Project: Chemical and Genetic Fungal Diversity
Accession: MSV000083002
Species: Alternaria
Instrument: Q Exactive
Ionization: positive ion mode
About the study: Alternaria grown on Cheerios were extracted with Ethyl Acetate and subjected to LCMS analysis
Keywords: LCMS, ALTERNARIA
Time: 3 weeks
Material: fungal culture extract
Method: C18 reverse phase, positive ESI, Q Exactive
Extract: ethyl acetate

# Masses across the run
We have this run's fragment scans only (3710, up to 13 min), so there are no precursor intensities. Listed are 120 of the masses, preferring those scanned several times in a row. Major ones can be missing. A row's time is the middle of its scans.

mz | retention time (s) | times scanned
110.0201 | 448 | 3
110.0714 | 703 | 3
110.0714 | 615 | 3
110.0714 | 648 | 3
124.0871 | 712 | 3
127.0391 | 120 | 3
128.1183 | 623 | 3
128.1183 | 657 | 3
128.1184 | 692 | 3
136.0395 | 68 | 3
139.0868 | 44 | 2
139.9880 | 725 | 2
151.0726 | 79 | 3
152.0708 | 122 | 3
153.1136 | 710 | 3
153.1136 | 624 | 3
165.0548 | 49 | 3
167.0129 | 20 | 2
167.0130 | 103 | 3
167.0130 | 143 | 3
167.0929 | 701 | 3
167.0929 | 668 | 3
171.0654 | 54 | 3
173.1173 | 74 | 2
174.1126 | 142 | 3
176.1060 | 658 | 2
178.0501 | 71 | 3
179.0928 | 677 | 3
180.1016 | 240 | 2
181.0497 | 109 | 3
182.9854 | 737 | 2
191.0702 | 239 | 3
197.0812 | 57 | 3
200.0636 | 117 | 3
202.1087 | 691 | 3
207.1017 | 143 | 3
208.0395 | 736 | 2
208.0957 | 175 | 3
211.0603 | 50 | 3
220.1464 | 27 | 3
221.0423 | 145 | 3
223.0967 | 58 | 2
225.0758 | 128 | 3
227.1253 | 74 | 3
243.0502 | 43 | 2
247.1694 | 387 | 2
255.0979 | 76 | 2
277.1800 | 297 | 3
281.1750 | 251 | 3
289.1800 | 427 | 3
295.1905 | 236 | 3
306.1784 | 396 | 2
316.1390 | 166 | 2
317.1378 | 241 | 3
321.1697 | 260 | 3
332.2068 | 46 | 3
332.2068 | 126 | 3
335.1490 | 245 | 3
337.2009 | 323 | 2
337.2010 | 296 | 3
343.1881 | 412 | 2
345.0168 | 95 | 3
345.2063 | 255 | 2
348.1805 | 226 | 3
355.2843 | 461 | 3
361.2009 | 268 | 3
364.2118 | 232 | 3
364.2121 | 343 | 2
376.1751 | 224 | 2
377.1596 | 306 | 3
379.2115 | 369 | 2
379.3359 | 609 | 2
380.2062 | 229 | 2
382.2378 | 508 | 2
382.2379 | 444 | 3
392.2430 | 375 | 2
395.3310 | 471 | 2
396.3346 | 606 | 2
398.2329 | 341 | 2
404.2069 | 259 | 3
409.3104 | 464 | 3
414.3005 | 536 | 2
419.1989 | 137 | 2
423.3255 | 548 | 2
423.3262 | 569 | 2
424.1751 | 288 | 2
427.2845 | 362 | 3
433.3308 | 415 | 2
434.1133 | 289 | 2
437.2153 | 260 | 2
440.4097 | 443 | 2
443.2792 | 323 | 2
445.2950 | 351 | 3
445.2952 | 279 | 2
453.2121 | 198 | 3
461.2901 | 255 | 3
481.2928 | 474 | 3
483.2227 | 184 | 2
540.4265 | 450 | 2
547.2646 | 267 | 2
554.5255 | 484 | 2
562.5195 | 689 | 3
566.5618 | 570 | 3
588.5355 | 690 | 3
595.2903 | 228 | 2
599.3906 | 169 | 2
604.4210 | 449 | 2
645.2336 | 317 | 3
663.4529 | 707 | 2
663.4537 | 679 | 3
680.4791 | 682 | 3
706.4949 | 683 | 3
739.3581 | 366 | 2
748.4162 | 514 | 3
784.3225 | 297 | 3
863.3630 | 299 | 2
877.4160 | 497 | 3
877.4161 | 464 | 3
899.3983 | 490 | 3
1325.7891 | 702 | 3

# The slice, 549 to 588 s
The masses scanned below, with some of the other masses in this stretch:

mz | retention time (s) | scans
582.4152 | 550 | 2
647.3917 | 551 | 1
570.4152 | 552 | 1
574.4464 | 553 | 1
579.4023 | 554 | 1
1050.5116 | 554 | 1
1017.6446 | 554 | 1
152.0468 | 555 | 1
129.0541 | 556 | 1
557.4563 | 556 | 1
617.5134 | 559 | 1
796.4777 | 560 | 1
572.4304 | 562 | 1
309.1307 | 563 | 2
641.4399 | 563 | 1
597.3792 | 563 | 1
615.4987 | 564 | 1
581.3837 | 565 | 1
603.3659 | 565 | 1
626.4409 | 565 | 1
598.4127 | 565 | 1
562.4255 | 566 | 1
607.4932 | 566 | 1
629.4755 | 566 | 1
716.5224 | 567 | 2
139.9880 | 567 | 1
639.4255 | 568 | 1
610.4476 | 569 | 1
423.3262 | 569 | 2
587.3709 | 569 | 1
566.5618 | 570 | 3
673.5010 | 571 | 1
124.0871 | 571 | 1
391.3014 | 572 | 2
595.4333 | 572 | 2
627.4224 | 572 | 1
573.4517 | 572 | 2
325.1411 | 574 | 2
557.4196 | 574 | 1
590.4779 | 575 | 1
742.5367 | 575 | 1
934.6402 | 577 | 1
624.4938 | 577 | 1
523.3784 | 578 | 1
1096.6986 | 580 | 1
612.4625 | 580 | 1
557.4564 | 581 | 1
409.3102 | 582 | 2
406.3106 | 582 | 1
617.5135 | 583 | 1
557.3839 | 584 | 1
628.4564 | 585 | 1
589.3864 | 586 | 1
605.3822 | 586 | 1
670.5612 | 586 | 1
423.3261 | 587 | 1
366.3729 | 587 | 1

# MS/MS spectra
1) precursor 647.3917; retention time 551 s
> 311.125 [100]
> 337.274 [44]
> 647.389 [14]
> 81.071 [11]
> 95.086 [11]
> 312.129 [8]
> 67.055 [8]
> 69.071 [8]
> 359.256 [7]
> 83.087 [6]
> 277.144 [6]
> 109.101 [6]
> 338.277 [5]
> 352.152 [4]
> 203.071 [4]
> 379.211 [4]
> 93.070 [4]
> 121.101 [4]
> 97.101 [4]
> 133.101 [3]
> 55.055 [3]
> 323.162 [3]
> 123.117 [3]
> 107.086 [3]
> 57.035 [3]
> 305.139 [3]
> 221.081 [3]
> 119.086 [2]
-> Formula candidates: C38H56NaO7+ 0.10. Small ions: 109.101 C8H13+, 95.086 C7H11+.

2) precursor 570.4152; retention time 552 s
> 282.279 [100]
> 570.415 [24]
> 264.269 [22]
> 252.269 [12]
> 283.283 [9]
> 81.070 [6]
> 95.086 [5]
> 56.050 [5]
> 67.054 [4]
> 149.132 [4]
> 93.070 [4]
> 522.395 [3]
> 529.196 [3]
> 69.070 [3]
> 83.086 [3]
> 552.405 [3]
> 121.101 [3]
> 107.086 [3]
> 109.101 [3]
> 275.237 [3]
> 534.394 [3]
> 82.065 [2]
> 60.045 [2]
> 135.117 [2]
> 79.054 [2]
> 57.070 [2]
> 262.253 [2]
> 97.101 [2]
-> Composition C35H56NO5+; not identified further. Estimated probability 0.94.
Assigned peaks:
  56.050 C3H6N+
  67.054 C5H7+
  81.070 C6H9+
  95.086 C7H11+
  252.269 C17H34N+
  264.269 C18H34N+
  282.279 C18H36NO+
  570.415 C35H56NO5+ precursor

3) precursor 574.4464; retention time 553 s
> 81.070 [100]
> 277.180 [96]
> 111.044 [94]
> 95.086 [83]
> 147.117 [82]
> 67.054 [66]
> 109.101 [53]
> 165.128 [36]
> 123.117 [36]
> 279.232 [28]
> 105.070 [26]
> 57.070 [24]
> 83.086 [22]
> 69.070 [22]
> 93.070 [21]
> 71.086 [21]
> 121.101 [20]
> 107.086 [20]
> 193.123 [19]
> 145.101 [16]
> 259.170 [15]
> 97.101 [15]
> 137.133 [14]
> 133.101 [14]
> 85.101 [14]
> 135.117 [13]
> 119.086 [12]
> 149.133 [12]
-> Ion C35H60NO5+, likely [M+NH4]+ of C35H56O5; structure open. Estimated probability 0.98.
Assigned peaks:
  57.070 C4H9+
  67.054 C5H7+
  69.070 C5H9+
  71.086 C5H11+
  81.070 C6H9+
  83.086 C6H11+
  85.101 C6H13+
  93.070 C7H9+
  95.086 C7H11+
  97.101 C7H13+
  105.070 C8H9+
  107.086 C8H11+
  109.101 C8H13+
  111.044 C6H7O2+
  119.086 C9H11+
  121.101 C9H13+
  123.117 C9H15+
  133.101 C10H13+
  135.117 C10H15+
  137.133 C10H17+
  145.101 C11H13+
  147.117 C11H15+
  149.133 C11H17+
  165.128 C11H17O+
  193.123 C12H17O2+
  259.170 C17H23O2+
  277.180 C17H25O3+
  279.232 C18H31O2+

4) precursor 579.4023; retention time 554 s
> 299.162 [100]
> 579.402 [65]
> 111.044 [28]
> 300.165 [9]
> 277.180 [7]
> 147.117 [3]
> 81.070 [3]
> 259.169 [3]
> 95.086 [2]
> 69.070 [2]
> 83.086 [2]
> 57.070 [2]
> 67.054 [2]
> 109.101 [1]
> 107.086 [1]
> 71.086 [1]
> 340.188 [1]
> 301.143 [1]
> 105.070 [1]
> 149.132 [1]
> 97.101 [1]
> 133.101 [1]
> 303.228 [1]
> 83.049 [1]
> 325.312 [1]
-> Elutes with scan 3, and the two masses fit one molecule, C35H56O5, as [M+NH4]+ there and [M+Na]+ here. That would make the ion C35H56NaO5+.
Assigned peaks:
  111.044 C6H7O2+
  277.180 C17H25O3+
  299.162 C17H24NaO3+
  579.402 C35H56NaO5+ precursor

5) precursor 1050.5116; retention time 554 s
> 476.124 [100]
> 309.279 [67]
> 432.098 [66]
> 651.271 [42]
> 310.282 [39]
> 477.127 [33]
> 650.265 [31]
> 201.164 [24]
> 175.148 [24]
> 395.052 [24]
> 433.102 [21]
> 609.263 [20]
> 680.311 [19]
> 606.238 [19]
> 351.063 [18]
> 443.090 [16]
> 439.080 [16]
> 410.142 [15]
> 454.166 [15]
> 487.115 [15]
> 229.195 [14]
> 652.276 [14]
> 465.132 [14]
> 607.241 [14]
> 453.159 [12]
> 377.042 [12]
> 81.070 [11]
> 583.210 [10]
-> Small ions: 81.070 C6H9+.

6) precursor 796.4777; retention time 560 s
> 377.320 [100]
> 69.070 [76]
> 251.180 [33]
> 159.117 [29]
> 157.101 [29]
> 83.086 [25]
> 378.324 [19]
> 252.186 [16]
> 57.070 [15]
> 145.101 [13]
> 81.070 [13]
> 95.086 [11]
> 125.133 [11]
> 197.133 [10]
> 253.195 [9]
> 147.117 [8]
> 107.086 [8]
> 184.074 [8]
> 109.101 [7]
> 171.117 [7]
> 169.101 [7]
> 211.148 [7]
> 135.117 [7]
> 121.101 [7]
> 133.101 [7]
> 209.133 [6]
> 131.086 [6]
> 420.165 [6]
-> Small ions: 171.117 C13H15+, 169.101 C13H13+, 159.117 C12H15+, 157.101 C12H13+, 147.117 C11H15+, 145.101 C11H13+, 135.117 C10H15+, 133.101 C10H13+, 131.086 C10H11+, 125.133 C9H17+, 121.101 C9H13+, 109.101 C8H13+, 107.086 C8H11+, 95.086 C7H11+, 83.086 C6H11+, 81.070 C6H9+, 69.070 C5H9+, 57.070 C4H9+.

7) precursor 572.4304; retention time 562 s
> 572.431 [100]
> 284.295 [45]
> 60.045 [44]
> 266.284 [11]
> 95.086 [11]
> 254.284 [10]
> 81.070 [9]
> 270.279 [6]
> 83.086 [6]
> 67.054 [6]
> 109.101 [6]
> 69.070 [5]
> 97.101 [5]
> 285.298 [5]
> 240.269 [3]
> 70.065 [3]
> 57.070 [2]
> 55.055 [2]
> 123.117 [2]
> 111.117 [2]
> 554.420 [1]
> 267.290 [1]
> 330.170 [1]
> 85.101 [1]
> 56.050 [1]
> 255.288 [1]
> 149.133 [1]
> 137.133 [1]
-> Best ion formula, uncertain: C35H58NO5+. Estimated probability 0.74.
Assigned peaks:
  55.055 C4H7+
  57.070 C4H9+
  60.045 C2H6NO+
  67.054 C5H7+
  69.070 C5H9+
  70.065 C4H8N+
  81.070 C6H9+
  83.086 C6H11+
  95.086 C7H11+
  97.101 C7H13+
  109.101 C8H13+
  123.117 C9H15+
  240.269 C16H34N+
  254.284 C17H36N+
  266.284 C18H36N+
  270.279 C17H36NO+
  284.295 C18H38NO+
  572.431 C35H58NO5+ precursor

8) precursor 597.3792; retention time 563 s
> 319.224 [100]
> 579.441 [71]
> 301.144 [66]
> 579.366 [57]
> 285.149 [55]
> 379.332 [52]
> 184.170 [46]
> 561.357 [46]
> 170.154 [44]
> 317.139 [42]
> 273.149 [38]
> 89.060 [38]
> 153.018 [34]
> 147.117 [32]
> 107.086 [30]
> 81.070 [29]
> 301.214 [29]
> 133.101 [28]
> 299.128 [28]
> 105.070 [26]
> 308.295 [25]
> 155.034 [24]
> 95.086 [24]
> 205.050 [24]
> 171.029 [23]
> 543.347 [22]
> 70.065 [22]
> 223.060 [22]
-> Mass differences fit 3 H2O to 543.347. Small ions: 171.029 C7H7O5+, 170.154 C10H20NO+, 155.034 C7H7O4+, 147.117 C11H15+, 133.101 C10H13+, 107.086 C8H11+, 105.070 C8H9+, 95.086 C7H11+, 89.060 C4H9O2+, 81.070 C6H9+, 70.065 C4H8N+.

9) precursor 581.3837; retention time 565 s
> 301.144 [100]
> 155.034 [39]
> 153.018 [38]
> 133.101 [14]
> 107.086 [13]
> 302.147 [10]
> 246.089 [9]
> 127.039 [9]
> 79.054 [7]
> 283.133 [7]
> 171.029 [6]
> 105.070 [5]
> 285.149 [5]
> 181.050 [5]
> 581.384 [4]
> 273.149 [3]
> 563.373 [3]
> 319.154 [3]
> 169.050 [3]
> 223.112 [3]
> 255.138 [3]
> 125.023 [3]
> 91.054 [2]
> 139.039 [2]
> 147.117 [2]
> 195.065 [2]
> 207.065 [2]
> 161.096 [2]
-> Best ion formula, uncertain: C36H53O6+. Estimated probability 0.81.
Assigned peaks:
  79.054 C6H7+
  105.070 C8H9+
  107.086 C8H11+
  127.039 C6H7O3+
  133.101 C10H13+
  153.018 C7H5O4+
  155.034 C7H7O4+
  171.029 C7H7O5+
  181.050 C9H9O4+
  283.133 C18H19O3+
  285.149 C18H21O3+
  301.144 C18H21O4+
  581.384 C36H53O6+ precursor

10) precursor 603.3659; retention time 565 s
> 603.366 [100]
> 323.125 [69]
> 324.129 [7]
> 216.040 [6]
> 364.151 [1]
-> Ion C36H52NaO6+, likely [M+Na]+ of C36H52O6; structure open. Estimated probability 0.98.
Candidates for C36H52O6 [M+Na]+, with the chance of each:
  CCCCCC=CCC=CCCCCCCCC(=O)Oc1cc(OC)c2c(c1C=O)OC(C)(CC(=O)C=C(C)C)CC2, p=0.04
  CCCCCC=CCC=CCCCCCCCC(=O)Oc1cc(O)cc2c1C(=O)OC(C)CCCC(=O)CCCC=C2 (in silico), p=0.04
  CCCCCC=CCC=CCCCCCCCC(=O)Oc1cc(O)c2c(c1)C=CCCCC(=O)CCCC(C)OC2=O (in silico), p=0.04
  none of these, p=0.88
Assigned peaks:
  323.125 C18H20NaO4+
  603.366 C36H52NaO6+ precursor

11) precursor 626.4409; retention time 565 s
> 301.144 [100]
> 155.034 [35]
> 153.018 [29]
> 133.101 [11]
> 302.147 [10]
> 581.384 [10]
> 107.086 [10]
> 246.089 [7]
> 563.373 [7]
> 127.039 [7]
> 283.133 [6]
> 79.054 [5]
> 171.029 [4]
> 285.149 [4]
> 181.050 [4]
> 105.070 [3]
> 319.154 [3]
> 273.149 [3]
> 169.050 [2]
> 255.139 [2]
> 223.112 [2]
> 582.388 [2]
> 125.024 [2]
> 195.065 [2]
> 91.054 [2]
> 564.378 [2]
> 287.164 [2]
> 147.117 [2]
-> Formula candidates: C38H60NO6+ 0.70. If C38H60NO6+: fragments: 581.384 C36H53O6+, 563.373 C36H51O5+, 301.144 C18H21O4+, 283.133 C18H19O3+, 171.029 C7H7O5+, 155.034 C7H7O4+, 153.018 C7H5O4+, 133.101 C10H13+, 127.039 C6H7O3+, 107.086 C8H11+, 79.054 C6H7+.

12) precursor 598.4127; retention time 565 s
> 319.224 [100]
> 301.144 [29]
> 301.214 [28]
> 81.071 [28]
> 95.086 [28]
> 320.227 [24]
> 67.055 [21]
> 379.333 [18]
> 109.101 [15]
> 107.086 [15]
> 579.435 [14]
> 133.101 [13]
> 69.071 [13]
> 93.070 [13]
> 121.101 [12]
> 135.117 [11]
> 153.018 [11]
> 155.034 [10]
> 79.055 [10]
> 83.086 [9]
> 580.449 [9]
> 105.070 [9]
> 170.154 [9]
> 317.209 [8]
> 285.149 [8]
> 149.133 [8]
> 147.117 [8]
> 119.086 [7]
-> Appears at about the same time as scan 10, and the two masses fit one molecule, C36H52O6, as [M+Na]+ there and [M+NH4]+ here. So this ion is probably C36H56NO6+.
Assigned peaks:
  67.055 C5H7+
  69.071 C5H9+
  79.055 C6H7+
  81.071 C6H9+
  83.086 C6H11+
  93.070 C7H9+
  95.086 C7H11+
  105.070 C8H9+
  107.086 C8H11+
  109.101 C8H13+
  119.086 C9H11+
  121.101 C9H13+
  133.101 C10H13+
  135.117 C10H15+
  147.117 C11H15+
  149.133 C11H17+
  153.018 C7H5O4+
  155.034 C7H7O4+
  170.154 C10H20NO+
  285.149 C18H21O3+
  301.144 C18H21O4+

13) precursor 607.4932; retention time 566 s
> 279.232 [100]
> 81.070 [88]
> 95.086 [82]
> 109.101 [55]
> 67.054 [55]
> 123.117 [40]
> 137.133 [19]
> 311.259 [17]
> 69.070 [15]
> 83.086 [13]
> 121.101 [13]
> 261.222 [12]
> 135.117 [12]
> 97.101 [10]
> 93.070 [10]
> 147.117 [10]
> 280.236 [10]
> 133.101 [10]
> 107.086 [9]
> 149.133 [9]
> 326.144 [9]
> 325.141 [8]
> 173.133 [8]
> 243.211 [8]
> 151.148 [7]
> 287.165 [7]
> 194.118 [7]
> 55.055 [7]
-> Best ion formula, uncertain: C37H67O6+.
Assigned peaks:
  55.055 C4H7+
  67.054 C5H7+
  69.070 C5H9+
  81.070 C6H9+
  83.086 C6H11+
  93.070 C7H9+
  95.086 C7H11+
  97.101 C7H13+
  107.086 C8H11+
  109.101 C8H13+
  121.101 C9H13+
  123.117 C9H15+
  133.101 C10H13+
  135.117 C10H15+
  137.133 C10H17+
  147.117 C11H15+
  149.133 C11H17+
  151.148 C11H19+
  173.133 C13H17+
  243.211 C18H27+
  261.222 C18H29O+
  279.232 C18H31O2+
  287.165 C18H23O3+
  311.259 C19H35O3+

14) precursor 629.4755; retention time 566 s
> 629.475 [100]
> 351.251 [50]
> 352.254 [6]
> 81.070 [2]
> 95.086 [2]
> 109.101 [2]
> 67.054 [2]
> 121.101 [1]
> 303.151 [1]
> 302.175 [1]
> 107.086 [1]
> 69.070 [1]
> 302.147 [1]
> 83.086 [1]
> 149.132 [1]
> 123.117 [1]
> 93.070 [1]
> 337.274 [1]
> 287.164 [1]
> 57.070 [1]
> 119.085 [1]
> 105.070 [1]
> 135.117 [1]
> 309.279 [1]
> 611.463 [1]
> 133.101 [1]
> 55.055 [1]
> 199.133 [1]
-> Best ion formula, uncertain: C37H66NaO6+. Estimated probability 0.66.
Assigned peaks:
  81.070 C6H9+
  95.086 C7H11+
  351.251 C19H36NaO4+
  629.475 C37H66NaO6+ precursor

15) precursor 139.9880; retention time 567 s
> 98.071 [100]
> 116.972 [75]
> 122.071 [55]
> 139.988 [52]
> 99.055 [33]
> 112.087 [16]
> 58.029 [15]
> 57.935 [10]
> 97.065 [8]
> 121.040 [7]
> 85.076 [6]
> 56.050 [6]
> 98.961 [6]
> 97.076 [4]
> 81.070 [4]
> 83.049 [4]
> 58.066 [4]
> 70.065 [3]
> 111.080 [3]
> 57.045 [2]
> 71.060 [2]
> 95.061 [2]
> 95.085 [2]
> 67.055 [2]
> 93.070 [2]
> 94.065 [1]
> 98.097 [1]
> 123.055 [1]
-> Not annotated.

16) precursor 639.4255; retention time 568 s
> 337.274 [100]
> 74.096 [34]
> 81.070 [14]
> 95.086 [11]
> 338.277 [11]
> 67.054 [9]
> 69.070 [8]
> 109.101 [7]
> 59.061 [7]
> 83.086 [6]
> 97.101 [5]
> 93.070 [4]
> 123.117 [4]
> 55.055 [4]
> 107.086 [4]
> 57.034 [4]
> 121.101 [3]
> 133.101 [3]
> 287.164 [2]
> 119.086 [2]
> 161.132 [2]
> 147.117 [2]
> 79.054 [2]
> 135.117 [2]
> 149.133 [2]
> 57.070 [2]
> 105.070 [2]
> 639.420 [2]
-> Best ion formula, uncertain: C37H60NaO7+. This ion alone may not settle the call. Estimated probability 0.78.
Assigned peaks:
  67.054 C5H7+
  69.070 C5H9+
  81.070 C6H9+
  83.086 C6H11+
  93.070 C7H9+
  95.086 C7H11+
  97.101 C7H13+
  109.101 C8H13+
  337.274 C21H37O3+
  639.420 C37H60NaO7+ precursor

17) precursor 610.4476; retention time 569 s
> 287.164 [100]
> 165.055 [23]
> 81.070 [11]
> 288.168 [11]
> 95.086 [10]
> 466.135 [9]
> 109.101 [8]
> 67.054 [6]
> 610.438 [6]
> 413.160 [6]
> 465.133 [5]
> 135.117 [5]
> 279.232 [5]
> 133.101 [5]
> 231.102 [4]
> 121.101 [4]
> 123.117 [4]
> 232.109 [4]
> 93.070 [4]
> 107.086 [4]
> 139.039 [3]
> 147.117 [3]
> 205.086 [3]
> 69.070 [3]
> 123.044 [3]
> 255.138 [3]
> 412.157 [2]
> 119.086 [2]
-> Formula candidates: C38H60NO5+ 0.35. Small ions: 109.101 C8H13+, 95.086 C7H11+, 81.070 C6H9+, 67.054 C5H7+.

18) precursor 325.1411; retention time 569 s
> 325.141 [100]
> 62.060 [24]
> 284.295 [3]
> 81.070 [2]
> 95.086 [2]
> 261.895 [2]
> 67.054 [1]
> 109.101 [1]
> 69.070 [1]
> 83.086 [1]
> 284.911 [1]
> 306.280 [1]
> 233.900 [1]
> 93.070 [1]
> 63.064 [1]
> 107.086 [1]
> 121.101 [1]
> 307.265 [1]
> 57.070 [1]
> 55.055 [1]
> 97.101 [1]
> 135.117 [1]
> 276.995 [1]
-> Composition C18H22NaO4+; not identified further. This ion alone may not settle the call.

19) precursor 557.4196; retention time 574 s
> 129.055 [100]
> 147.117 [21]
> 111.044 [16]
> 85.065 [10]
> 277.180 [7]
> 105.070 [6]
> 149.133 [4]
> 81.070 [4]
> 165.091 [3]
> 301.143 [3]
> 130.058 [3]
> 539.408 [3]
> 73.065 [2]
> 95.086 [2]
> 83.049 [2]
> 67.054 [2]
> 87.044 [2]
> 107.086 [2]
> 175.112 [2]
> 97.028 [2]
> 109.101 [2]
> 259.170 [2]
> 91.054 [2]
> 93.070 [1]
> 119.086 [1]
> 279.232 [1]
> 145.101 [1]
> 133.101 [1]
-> Best ion formula, uncertain: C35H57O5+. Estimated probability 0.82.
Assigned peaks:
  85.065 C5H9O+
  105.070 C8H9+
  111.044 C6H7O2+
  129.055 C6H9O3+
  147.117 C11H15+
  277.180 C17H25O3+

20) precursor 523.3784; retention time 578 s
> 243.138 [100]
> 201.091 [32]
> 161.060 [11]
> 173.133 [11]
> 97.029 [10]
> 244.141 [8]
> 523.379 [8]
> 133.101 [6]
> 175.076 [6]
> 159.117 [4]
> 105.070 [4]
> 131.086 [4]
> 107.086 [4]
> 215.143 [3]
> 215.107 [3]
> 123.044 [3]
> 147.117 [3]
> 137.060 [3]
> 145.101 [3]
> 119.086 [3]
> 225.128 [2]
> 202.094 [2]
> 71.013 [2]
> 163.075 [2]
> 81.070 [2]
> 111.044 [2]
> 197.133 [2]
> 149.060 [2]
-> Best ion formula, uncertain: C34H51O4+. Estimated probability 0.85.
Assigned peaks:
  97.029 C5H5O2+
  133.101 C10H13+
  159.117 C12H15+
  161.060 C10H9O2+
  173.133 C13H17+
  175.076 C11H11O2+
  201.091 C13H13O2+
  243.138 C16H19O2+
  523.379 C34H51O4+ precursor

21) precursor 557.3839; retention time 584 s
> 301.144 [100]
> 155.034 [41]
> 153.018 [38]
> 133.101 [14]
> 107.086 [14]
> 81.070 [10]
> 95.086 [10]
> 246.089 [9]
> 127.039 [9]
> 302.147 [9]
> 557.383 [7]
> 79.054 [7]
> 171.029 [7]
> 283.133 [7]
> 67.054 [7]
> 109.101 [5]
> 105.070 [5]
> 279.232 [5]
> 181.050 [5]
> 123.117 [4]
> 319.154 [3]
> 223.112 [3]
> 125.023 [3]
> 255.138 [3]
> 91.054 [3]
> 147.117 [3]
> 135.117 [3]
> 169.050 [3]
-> Ion C34H53O6+, likely [M+H]+ of C34H52O6; structure open. Estimated probability 0.93.
Assigned peaks:
  67.054 C5H7+
  79.054 C6H7+
  81.070 C6H9+
  95.086 C7H11+
  105.070 C8H9+
  107.086 C8H11+
  109.101 C8H13+
  127.039 C6H7O3+
  133.101 C10H13+
  153.018 C7H5O4+
  155.034 C7H7O4+
  171.029 C7H7O5+
  181.050 C9H9O4+
  279.232 C18H31O2+
  283.133 C18H19O3+
  301.144 C18H21O4+
  557.383 C34H53O6+ precursor

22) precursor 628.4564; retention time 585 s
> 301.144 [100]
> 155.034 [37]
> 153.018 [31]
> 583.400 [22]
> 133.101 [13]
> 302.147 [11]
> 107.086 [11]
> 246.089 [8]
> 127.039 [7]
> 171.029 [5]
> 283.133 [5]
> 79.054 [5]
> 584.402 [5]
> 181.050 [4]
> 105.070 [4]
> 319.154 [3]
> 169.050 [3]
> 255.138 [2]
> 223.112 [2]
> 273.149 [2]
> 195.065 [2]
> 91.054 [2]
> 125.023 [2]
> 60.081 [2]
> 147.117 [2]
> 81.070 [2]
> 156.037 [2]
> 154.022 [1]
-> Formula candidates: C38H62NO6+ 0.66. If C38H62NO6+: peaks explained: 583.400 C36H55O6+, 301.144 C18H21O4+, 283.133 C18H19O3+, 171.029 C7H7O5+, 155.034 C7H7O4+, 153.018 C7H5O4+, 133.101 C10H13+, 127.039 C6H7O3+, 107.086 C8H11+, 79.054 C6H7+. Mass differences fit C2H7N to 583.400.

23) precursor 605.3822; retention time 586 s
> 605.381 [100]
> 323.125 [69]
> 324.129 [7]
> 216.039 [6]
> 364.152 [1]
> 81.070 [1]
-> Ion C36H54NaO6+, likely [M+Na]+ of C36H54O6; structure open. Estimated probability 0.98.
Candidates for C36H54O6 [M+Na]+, with the chance of each:
  CCCCCCCCC=CCCCCCCCC(=O)OC1C=CCC(C)OC(=O)c2c(O)cc(O)cc2C=CCCC1 (in silico), p=0.09
  CCCCCCCCC=CCCCCCCCC(=O)OC(C)CC=CCCCCc1cc2cc(O)cc(O)c2c(=O)o1 (in silico), p=0.03
  none of these, p=0.88
Assigned peaks:
  323.125 C18H20NaO4+
  605.381 C36H54NaO6+ precursor

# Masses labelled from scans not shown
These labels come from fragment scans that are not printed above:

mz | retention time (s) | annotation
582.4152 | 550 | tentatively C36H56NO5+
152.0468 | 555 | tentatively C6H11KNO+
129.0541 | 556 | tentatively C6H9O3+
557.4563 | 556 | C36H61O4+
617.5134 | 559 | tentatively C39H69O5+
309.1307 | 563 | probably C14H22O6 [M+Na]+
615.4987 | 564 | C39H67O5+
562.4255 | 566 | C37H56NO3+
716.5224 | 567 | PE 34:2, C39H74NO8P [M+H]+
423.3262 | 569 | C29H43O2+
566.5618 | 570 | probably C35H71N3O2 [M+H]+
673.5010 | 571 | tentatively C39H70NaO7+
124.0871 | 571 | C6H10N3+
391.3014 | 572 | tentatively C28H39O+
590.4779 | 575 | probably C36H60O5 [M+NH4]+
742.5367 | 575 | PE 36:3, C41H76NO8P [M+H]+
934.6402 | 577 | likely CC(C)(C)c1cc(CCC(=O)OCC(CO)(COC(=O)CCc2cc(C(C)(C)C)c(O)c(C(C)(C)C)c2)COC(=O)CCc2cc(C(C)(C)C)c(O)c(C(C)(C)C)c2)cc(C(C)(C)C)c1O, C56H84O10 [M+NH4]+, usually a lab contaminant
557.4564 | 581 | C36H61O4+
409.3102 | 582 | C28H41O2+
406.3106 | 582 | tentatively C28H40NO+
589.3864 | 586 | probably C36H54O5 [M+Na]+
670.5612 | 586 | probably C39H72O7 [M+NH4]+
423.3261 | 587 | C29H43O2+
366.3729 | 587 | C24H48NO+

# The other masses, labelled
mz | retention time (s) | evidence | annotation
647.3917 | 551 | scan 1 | unknown
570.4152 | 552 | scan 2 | C35H56NO5+
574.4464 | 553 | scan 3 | probably C35H56O5 [M+NH4]+
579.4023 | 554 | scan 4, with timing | probably [M+Na]+ of the molecule that gives 574.4464 (C35H56O5)
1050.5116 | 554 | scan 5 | unknown
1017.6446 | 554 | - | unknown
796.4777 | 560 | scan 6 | unknown
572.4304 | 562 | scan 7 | tentatively C35H58NO5+
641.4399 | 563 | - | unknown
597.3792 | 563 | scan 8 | unknown
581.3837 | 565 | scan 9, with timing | probably [M+H]+ of the molecule that gives 603.3659 (C36H52O6)
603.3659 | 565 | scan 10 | probably C36H52O6 [M+Na]+
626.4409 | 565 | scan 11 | unknown
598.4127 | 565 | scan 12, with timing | probably [M+NH4]+ of the molecule that gives 603.3659 (C36H52O6)
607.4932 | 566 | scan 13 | tentatively C37H67O6+
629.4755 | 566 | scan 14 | tentatively C37H66NaO6+
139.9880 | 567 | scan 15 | unknown
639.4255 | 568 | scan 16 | tentatively C37H60NaO7+
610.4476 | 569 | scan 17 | unknown
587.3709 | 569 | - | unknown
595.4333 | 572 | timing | probably [M+Na]+ of the molecule that gives 590.4779 (C36H60O5)
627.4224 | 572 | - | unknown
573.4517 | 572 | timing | probably [M+H]+ of the molecule that gives 590.4779 (C36H60O5)
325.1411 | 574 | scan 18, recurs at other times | probably C18H22NaO4+ (perhaps background, or a peak's tail)
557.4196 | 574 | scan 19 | tentatively C35H57O5+
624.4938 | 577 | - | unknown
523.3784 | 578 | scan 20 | tentatively C34H51O4+
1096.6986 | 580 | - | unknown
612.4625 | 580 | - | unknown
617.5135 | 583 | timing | probably [M+H-2H2O]+ of the molecule that gives 670.5612 (C39H72O7)
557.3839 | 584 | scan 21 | probably C34H52O6 [M+H]+
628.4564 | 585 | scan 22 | unknown
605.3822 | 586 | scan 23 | probably C36H54O6 [M+Na]+

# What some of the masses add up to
- At 553 s, 2 masses probably come from one molecule, C35H56O5: 574.4464 [M+NH4]+ and 579.4023 [M+Na]+.
- At 565 s, 3 masses probably come from one molecule, C36H52O6: 603.3659 [M+Na]+, 581.3837 [M+H]+ and 598.4127 [M+NH4]+.
- At 575 s, 3 masses probably come from one molecule, C36H60O5: 590.4779 [M+NH4]+, 573.4517 [M+H]+ and 595.4333 [M+Na]+.
- At 586 s, 2 masses probably come from one molecule, C39H72O7: 670.5612 [M+NH4]+ and 617.5135 [M+H-2H2O]+.